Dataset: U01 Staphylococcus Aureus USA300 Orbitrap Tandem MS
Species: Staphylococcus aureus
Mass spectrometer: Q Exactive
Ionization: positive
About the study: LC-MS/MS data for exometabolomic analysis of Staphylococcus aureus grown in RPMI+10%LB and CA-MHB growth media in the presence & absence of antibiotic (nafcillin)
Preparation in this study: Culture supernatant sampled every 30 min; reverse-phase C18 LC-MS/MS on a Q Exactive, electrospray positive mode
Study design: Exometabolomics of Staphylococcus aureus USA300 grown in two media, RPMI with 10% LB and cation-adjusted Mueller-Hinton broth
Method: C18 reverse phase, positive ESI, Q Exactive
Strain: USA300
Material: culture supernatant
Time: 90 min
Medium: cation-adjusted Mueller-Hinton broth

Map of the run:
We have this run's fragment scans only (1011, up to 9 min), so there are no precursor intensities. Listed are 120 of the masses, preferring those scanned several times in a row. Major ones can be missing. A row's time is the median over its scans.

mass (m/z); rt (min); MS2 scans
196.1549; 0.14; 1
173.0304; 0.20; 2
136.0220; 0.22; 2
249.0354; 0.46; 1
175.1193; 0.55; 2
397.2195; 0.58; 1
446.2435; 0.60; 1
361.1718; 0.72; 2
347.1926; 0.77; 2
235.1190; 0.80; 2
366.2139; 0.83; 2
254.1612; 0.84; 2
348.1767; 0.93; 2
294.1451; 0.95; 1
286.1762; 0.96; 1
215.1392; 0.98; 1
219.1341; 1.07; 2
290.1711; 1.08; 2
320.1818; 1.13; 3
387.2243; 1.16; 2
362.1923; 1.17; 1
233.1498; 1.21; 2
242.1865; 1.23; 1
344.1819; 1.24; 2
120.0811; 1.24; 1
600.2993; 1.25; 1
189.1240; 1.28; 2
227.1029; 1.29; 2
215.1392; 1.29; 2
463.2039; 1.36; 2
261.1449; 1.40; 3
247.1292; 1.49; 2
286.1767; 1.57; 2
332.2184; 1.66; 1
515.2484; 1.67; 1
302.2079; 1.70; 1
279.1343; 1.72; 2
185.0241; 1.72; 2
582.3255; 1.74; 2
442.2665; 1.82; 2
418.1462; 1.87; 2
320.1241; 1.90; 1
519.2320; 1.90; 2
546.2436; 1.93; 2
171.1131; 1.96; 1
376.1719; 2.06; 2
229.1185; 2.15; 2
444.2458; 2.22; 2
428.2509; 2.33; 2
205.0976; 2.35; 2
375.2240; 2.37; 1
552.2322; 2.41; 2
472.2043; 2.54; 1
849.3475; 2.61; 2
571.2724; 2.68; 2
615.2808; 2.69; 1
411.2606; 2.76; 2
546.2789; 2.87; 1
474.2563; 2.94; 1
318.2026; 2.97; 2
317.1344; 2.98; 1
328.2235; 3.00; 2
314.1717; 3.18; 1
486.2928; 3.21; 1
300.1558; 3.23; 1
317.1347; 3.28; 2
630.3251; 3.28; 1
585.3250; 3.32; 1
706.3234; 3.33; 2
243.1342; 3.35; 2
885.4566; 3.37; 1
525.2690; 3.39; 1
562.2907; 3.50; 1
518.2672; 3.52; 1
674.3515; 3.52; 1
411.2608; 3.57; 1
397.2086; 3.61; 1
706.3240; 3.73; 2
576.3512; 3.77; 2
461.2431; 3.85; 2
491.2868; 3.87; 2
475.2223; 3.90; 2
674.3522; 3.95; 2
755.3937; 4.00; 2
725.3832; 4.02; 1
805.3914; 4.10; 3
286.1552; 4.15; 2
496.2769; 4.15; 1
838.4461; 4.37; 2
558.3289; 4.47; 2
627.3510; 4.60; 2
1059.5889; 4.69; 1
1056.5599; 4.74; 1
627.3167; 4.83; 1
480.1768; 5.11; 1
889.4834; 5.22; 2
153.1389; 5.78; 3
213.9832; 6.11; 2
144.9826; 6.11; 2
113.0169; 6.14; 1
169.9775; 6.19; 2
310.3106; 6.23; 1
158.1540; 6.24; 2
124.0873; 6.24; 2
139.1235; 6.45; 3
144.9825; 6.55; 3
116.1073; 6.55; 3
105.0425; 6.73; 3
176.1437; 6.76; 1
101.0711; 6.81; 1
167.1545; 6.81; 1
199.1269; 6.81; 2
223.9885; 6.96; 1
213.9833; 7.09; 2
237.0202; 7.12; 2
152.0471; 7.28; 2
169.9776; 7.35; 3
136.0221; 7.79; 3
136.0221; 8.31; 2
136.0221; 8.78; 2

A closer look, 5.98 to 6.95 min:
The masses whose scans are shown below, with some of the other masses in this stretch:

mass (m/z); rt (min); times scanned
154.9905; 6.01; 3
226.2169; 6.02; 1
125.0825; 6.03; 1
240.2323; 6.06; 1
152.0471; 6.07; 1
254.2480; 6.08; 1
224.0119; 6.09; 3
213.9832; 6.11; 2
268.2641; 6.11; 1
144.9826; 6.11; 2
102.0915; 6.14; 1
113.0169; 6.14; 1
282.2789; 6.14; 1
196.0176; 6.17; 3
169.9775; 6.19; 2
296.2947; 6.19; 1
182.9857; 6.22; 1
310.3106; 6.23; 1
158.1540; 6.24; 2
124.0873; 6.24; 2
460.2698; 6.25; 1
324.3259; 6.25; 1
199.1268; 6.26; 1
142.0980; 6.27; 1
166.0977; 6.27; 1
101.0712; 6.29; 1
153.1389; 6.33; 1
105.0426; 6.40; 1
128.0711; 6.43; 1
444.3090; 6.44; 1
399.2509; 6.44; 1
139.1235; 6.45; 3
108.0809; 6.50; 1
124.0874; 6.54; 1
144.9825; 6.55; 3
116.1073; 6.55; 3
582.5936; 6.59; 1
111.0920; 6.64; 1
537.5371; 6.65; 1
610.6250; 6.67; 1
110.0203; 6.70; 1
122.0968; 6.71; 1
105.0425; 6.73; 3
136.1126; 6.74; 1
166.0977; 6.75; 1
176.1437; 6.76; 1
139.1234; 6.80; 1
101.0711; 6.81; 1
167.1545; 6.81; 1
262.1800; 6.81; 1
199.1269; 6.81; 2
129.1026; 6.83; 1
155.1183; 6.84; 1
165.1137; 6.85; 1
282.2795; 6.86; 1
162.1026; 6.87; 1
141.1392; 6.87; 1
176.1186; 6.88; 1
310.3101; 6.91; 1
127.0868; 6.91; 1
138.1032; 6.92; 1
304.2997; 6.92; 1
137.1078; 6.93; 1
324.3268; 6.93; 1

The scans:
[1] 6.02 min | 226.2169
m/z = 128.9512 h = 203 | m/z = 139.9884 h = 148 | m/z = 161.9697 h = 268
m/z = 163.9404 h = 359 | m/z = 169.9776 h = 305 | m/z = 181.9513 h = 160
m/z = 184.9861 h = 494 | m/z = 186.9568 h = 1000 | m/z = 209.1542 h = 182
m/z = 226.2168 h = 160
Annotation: Best ion formula, uncertain: C14H28NO+. The call may need more than this one scan. Some main peaks are unassigned, so the spectrum may be mixed.

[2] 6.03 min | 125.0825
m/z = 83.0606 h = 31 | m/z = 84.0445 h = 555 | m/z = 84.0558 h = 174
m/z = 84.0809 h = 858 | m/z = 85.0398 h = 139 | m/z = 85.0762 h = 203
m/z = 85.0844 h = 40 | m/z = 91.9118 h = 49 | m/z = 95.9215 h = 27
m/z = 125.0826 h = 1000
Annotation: Best ion formula, uncertain: C5H9N4+. The call may need more than this one scan.

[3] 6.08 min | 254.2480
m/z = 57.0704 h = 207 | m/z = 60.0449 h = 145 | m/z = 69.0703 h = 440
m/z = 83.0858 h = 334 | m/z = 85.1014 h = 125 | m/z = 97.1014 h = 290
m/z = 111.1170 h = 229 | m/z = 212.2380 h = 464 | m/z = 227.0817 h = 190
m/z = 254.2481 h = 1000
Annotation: C16H32NO+; most likely C16H31NO as [M+H]+. No structure assigned.

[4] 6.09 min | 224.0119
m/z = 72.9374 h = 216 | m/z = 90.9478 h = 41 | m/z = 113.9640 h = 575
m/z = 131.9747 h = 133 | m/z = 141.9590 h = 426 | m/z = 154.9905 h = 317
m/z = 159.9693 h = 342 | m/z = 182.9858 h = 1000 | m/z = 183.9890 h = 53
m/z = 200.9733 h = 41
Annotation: Likely inorganic or metal-containing ion.

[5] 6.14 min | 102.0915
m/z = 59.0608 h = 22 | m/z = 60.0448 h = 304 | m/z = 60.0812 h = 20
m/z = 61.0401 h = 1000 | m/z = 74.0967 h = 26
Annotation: The ion is C5H12NO+. Some main peaks are unassigned, so the spectrum may be mixed.

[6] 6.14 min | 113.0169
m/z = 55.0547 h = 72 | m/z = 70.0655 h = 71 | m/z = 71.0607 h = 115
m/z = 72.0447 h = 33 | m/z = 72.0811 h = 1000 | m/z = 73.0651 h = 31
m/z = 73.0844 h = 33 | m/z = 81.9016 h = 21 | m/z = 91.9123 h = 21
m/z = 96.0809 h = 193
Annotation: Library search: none. No confident formula.

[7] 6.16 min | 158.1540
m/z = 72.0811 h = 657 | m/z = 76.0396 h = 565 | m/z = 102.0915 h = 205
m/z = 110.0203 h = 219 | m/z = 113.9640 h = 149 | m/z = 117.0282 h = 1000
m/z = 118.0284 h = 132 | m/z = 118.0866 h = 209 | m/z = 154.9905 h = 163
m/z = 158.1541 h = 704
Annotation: C9H20NO+; most likely C9H19NO as [M+H]+. No structure assigned. Some main peaks are unassigned, so the spectrum may be mixed.

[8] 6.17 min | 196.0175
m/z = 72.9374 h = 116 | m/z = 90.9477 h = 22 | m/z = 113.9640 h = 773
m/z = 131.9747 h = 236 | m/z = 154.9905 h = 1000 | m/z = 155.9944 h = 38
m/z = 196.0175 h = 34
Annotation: Likely inorganic or metal-containing ion.

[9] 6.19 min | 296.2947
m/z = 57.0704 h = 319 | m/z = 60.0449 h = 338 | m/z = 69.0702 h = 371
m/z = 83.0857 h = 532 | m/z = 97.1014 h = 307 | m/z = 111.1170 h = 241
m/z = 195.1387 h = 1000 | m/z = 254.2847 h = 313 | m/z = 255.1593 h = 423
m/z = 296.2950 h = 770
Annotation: Best ion formula, uncertain: C19H38NO+.

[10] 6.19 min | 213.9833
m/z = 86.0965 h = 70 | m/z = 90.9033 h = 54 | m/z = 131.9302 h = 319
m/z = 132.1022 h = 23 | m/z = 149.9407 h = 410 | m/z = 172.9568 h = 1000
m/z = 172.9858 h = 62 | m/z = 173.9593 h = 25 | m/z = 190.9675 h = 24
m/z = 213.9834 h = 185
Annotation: Likely inorganic or metal-containing ion.

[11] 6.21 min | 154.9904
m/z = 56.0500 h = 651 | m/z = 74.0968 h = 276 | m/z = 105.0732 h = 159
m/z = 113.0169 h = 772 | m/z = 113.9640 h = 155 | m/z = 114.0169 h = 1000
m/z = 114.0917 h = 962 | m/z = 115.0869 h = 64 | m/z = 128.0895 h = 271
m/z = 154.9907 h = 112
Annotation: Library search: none. No confident formula.

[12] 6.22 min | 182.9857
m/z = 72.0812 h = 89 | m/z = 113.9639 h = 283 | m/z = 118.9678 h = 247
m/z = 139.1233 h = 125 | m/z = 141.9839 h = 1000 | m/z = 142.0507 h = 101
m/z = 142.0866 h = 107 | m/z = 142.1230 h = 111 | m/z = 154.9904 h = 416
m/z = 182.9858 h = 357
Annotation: Likely inorganic or metal-containing ion. A better scan would help confirm this.

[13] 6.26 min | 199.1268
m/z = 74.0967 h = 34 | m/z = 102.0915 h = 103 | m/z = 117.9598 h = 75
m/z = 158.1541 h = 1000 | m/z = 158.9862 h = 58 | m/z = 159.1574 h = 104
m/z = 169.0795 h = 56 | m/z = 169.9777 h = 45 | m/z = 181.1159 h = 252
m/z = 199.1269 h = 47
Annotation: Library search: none. No confident formula. Precursor loses H2O to 181.1159.

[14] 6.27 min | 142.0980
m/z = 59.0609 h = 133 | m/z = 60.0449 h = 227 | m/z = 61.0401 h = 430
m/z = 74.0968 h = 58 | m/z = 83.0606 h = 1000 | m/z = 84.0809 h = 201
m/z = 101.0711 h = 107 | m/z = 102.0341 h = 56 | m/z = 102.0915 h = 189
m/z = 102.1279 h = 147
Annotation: Assigned product ions: 83.0606 C4H7N2+, 60.0449 C2H6NO+. Best ion formula, uncertain: C6H12N3O+.

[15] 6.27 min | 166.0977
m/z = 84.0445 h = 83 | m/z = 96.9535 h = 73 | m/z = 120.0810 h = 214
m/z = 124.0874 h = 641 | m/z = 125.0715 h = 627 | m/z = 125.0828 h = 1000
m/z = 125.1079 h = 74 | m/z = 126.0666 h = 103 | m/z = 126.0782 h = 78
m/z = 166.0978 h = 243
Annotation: Fragments: 125.0715 C6H9N2O+, 124.0874 C6H10N3+. The ion is C8H12N3O+.

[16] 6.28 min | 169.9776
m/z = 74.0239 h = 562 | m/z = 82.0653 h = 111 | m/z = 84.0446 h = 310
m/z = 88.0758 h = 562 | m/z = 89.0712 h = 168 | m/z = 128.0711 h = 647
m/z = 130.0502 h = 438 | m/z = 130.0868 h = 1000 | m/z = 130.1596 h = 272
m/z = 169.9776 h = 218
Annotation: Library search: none. No confident formula. Small ions: 74.0239 C2H4NO2+.

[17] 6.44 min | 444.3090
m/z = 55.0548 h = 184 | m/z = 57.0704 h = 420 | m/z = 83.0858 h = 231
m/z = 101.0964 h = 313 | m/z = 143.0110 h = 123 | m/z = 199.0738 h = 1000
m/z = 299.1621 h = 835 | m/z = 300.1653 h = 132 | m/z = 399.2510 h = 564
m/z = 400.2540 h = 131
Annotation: Fragment formulas: 399.2510 C18H40O7P+, 299.1621 C12H28O6P+, 199.0738 C6H16O5P+, 57.0704 C4H9+. C20H47NO7P+; most likely C20H43O7P as [M+NH4]+. No structure assigned.

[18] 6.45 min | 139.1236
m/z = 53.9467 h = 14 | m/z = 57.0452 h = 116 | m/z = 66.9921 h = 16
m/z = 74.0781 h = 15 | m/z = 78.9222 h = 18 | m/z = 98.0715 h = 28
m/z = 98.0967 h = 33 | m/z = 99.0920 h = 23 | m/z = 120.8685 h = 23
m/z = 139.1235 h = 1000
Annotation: The ion is C8H15N2+. A better scan would help confirm this.

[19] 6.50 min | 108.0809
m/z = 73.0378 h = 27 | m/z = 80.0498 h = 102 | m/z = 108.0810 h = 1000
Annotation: C7H10N+; most likely C7H9N as [M+H]+. No structure assigned. A better scan would help confirm this.
Ranked candidates: 1-ethylpyridin-1-ium, CC[n+]1ccccc1 as [M]+: 0.17 | 3-ethylpyridine, CCc1cccnc1 as [M+H]+: 0.09 | none of these: 0.74

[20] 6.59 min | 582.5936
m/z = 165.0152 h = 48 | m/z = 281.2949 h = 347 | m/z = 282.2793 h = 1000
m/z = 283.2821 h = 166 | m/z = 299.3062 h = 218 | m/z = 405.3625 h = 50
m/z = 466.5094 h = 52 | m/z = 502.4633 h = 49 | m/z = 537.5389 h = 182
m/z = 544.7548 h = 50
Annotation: Assigned ions: 282.2793 C18H36NO+, 281.2949 C18H37N2+. Tentatively N-[2-(hexadecanoylamino)ethyl]octadecanamide, CCCCCCCCCCCCCCCCCC(=O)NCCNC(=O)CCCCCCCCCCCCCCC or a related isomer (C36H72N2O2, [M+NH4]+).

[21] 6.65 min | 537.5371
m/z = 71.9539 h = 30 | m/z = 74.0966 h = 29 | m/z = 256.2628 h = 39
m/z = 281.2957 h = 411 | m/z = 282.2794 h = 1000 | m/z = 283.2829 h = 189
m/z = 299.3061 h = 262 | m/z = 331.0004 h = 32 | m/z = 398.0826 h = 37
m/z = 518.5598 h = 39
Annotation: Tentatively N-[2-(hexadecanoylamino)ethyl]hexadecanamide, CCCCCCCCCCCCCCCC(=O)NCCNC(=O)CCCCCCCCCCCCCCC or a related isomer (C34H68N2O2, [M+H]+). Likely class: Fatty Acyls.

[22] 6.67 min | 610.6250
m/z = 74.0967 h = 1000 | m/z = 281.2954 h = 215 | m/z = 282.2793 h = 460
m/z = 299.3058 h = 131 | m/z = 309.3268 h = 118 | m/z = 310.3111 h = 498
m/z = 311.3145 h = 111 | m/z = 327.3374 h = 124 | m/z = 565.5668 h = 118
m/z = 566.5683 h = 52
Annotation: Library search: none. Formula candidates: C38H80N3O2+, score 0.57. If right, neutral C38H79N3O2, [M+H]+. Assuming C38H80N3O2+: fragment formulas: 310.3111 C20H40NO+, 282.2793 C18H36NO+, 74.0967 C4H12N+. Precursor loses C2H7N to 565.5668.

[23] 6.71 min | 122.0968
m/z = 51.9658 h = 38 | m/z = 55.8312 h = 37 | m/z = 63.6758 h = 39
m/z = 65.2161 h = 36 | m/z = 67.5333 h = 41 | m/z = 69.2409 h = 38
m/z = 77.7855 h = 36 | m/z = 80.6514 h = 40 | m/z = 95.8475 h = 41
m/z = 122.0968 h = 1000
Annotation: The ion is C8H12N+. A better scan would help confirm this.

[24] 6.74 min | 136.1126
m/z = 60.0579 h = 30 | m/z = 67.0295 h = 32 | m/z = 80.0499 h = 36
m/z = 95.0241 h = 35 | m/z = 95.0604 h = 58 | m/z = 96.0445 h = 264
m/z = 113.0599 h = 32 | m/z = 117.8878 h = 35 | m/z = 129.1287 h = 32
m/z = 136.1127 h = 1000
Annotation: The ion is C9H14N+. A better scan would help confirm this.

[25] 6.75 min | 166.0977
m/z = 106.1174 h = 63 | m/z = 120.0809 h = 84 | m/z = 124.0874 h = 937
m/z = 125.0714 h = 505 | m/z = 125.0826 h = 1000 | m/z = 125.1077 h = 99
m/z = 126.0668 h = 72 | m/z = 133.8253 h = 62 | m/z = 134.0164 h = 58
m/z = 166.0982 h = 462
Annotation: The ion is C8H12N3O+.

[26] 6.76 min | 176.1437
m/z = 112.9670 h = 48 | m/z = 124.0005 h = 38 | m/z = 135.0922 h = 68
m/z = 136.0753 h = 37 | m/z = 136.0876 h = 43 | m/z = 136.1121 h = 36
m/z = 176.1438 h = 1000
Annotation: Best ion formula, uncertain: C12H18N+. A better scan would help confirm this.

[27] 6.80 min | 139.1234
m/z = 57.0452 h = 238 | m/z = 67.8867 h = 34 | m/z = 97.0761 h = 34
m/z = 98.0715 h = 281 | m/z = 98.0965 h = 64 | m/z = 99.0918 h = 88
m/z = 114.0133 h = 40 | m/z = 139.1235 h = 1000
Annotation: C8H15N2+; most likely C8H14N2 as [M+H]+. No structure assigned. A better scan would help confirm this.

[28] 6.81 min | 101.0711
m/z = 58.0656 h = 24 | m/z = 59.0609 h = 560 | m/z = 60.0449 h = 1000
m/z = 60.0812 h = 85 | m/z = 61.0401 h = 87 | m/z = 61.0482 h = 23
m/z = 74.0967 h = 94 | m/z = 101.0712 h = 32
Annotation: Fragment formulas: 60.0449 C2H6NO+, 59.0609 C2H7N2+. Best ion formula, uncertain: C4H9N2O+.

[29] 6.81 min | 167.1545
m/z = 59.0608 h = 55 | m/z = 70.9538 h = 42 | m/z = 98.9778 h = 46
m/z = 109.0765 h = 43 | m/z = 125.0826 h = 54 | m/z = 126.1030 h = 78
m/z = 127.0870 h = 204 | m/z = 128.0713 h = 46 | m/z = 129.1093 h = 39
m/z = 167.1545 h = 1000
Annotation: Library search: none. No confident formula. Small ions: 109.0765 C6H9N2+, 59.0608 C2H7N2+.

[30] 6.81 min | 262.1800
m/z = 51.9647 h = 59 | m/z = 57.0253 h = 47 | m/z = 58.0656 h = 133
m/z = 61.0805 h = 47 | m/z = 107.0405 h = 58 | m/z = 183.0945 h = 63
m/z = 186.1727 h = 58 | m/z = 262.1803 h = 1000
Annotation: Best ion formula, uncertain: C16H24NO2+.

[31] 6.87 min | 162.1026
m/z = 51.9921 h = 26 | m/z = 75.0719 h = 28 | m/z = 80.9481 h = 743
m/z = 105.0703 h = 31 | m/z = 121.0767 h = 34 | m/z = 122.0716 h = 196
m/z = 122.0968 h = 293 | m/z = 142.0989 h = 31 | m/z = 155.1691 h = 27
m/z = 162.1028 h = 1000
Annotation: The ion is C9H12N3+. A better scan would help confirm this.

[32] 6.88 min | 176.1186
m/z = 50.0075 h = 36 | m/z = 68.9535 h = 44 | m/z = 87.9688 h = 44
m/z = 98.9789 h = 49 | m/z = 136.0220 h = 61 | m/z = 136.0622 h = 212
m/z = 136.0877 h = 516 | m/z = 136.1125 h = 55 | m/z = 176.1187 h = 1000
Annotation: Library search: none. No confident formula.

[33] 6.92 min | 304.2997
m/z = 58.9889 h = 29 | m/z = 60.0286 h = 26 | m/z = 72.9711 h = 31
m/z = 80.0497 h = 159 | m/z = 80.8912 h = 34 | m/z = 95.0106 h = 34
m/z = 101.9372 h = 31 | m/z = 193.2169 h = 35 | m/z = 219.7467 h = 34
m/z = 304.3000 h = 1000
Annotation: The ion is C21H38N+.

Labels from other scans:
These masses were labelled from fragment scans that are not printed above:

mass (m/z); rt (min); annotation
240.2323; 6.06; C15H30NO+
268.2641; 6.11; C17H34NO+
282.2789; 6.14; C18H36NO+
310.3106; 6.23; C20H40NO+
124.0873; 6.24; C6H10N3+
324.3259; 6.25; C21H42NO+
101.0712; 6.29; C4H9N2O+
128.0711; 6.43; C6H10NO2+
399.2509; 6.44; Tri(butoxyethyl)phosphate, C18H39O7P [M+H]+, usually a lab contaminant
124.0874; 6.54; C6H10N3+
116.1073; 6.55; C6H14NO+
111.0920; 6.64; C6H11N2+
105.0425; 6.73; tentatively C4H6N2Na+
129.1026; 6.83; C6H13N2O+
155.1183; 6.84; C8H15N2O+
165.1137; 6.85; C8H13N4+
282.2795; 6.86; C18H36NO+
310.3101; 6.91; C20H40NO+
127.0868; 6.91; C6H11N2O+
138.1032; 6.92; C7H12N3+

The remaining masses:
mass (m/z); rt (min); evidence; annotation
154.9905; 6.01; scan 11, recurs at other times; unknown (perhaps background, or a peak's tail)
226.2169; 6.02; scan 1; tentatively C14H28NO+ (the spectrum may be mixed)
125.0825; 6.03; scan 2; tentatively C5H9N4+
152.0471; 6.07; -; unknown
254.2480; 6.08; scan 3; probably C16H31NO [M+H]+
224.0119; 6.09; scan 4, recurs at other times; probably an inorganic or metal-containing ion (perhaps background, or a peak's tail)
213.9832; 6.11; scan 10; probably an inorganic or metal-containing ion
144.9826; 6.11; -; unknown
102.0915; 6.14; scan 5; probably C5H12NO+ (the spectrum may be mixed)
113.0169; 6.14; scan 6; unknown
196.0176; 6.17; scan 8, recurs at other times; probably an inorganic or metal-containing ion (perhaps background, or a peak's tail)
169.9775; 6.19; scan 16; unknown
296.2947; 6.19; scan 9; tentatively C19H38NO+
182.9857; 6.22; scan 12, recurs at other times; probably an inorganic or metal-containing ion (perhaps background, or a peak's tail)
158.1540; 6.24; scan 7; probably C9H19NO [M+H]+ (the spectrum may be mixed)
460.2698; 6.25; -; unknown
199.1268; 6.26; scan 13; unknown
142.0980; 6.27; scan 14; tentatively C6H12N3O+
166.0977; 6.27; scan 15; C8H12N3O+
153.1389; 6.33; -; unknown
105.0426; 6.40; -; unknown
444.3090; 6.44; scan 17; probably C20H43O7P [M+NH4]+
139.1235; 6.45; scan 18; probably C8H15N2+
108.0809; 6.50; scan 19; probably C7H9N [M+H]+
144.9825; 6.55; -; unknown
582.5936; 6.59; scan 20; tentatively N-[2-(hexadecanoylamino)ethyl]octadecanamide or an isomer, C36H72N2O2 [M+NH4]+, usually a lab contaminant
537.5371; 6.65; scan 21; tentatively N-[2-(hexadecanoylamino)ethyl]hexadecanamide or an isomer, C34H68N2O2 [M+H]+, usually a lab contaminant
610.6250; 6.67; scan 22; unknown
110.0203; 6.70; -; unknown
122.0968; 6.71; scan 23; probably C8H12N+
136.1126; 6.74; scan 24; probably C9H14N+
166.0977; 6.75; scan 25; C8H12N3O+
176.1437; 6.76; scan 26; tentatively C12H18N+
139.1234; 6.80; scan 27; probably C8H14N2 [M+H]+
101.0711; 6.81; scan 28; tentatively C4H9N2O+
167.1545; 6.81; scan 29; unknown
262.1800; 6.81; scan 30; tentatively C16H24NO2+
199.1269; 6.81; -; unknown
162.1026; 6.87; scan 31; probably C9H12N3+
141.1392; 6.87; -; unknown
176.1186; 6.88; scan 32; unknown
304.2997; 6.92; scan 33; probably C21H38N+
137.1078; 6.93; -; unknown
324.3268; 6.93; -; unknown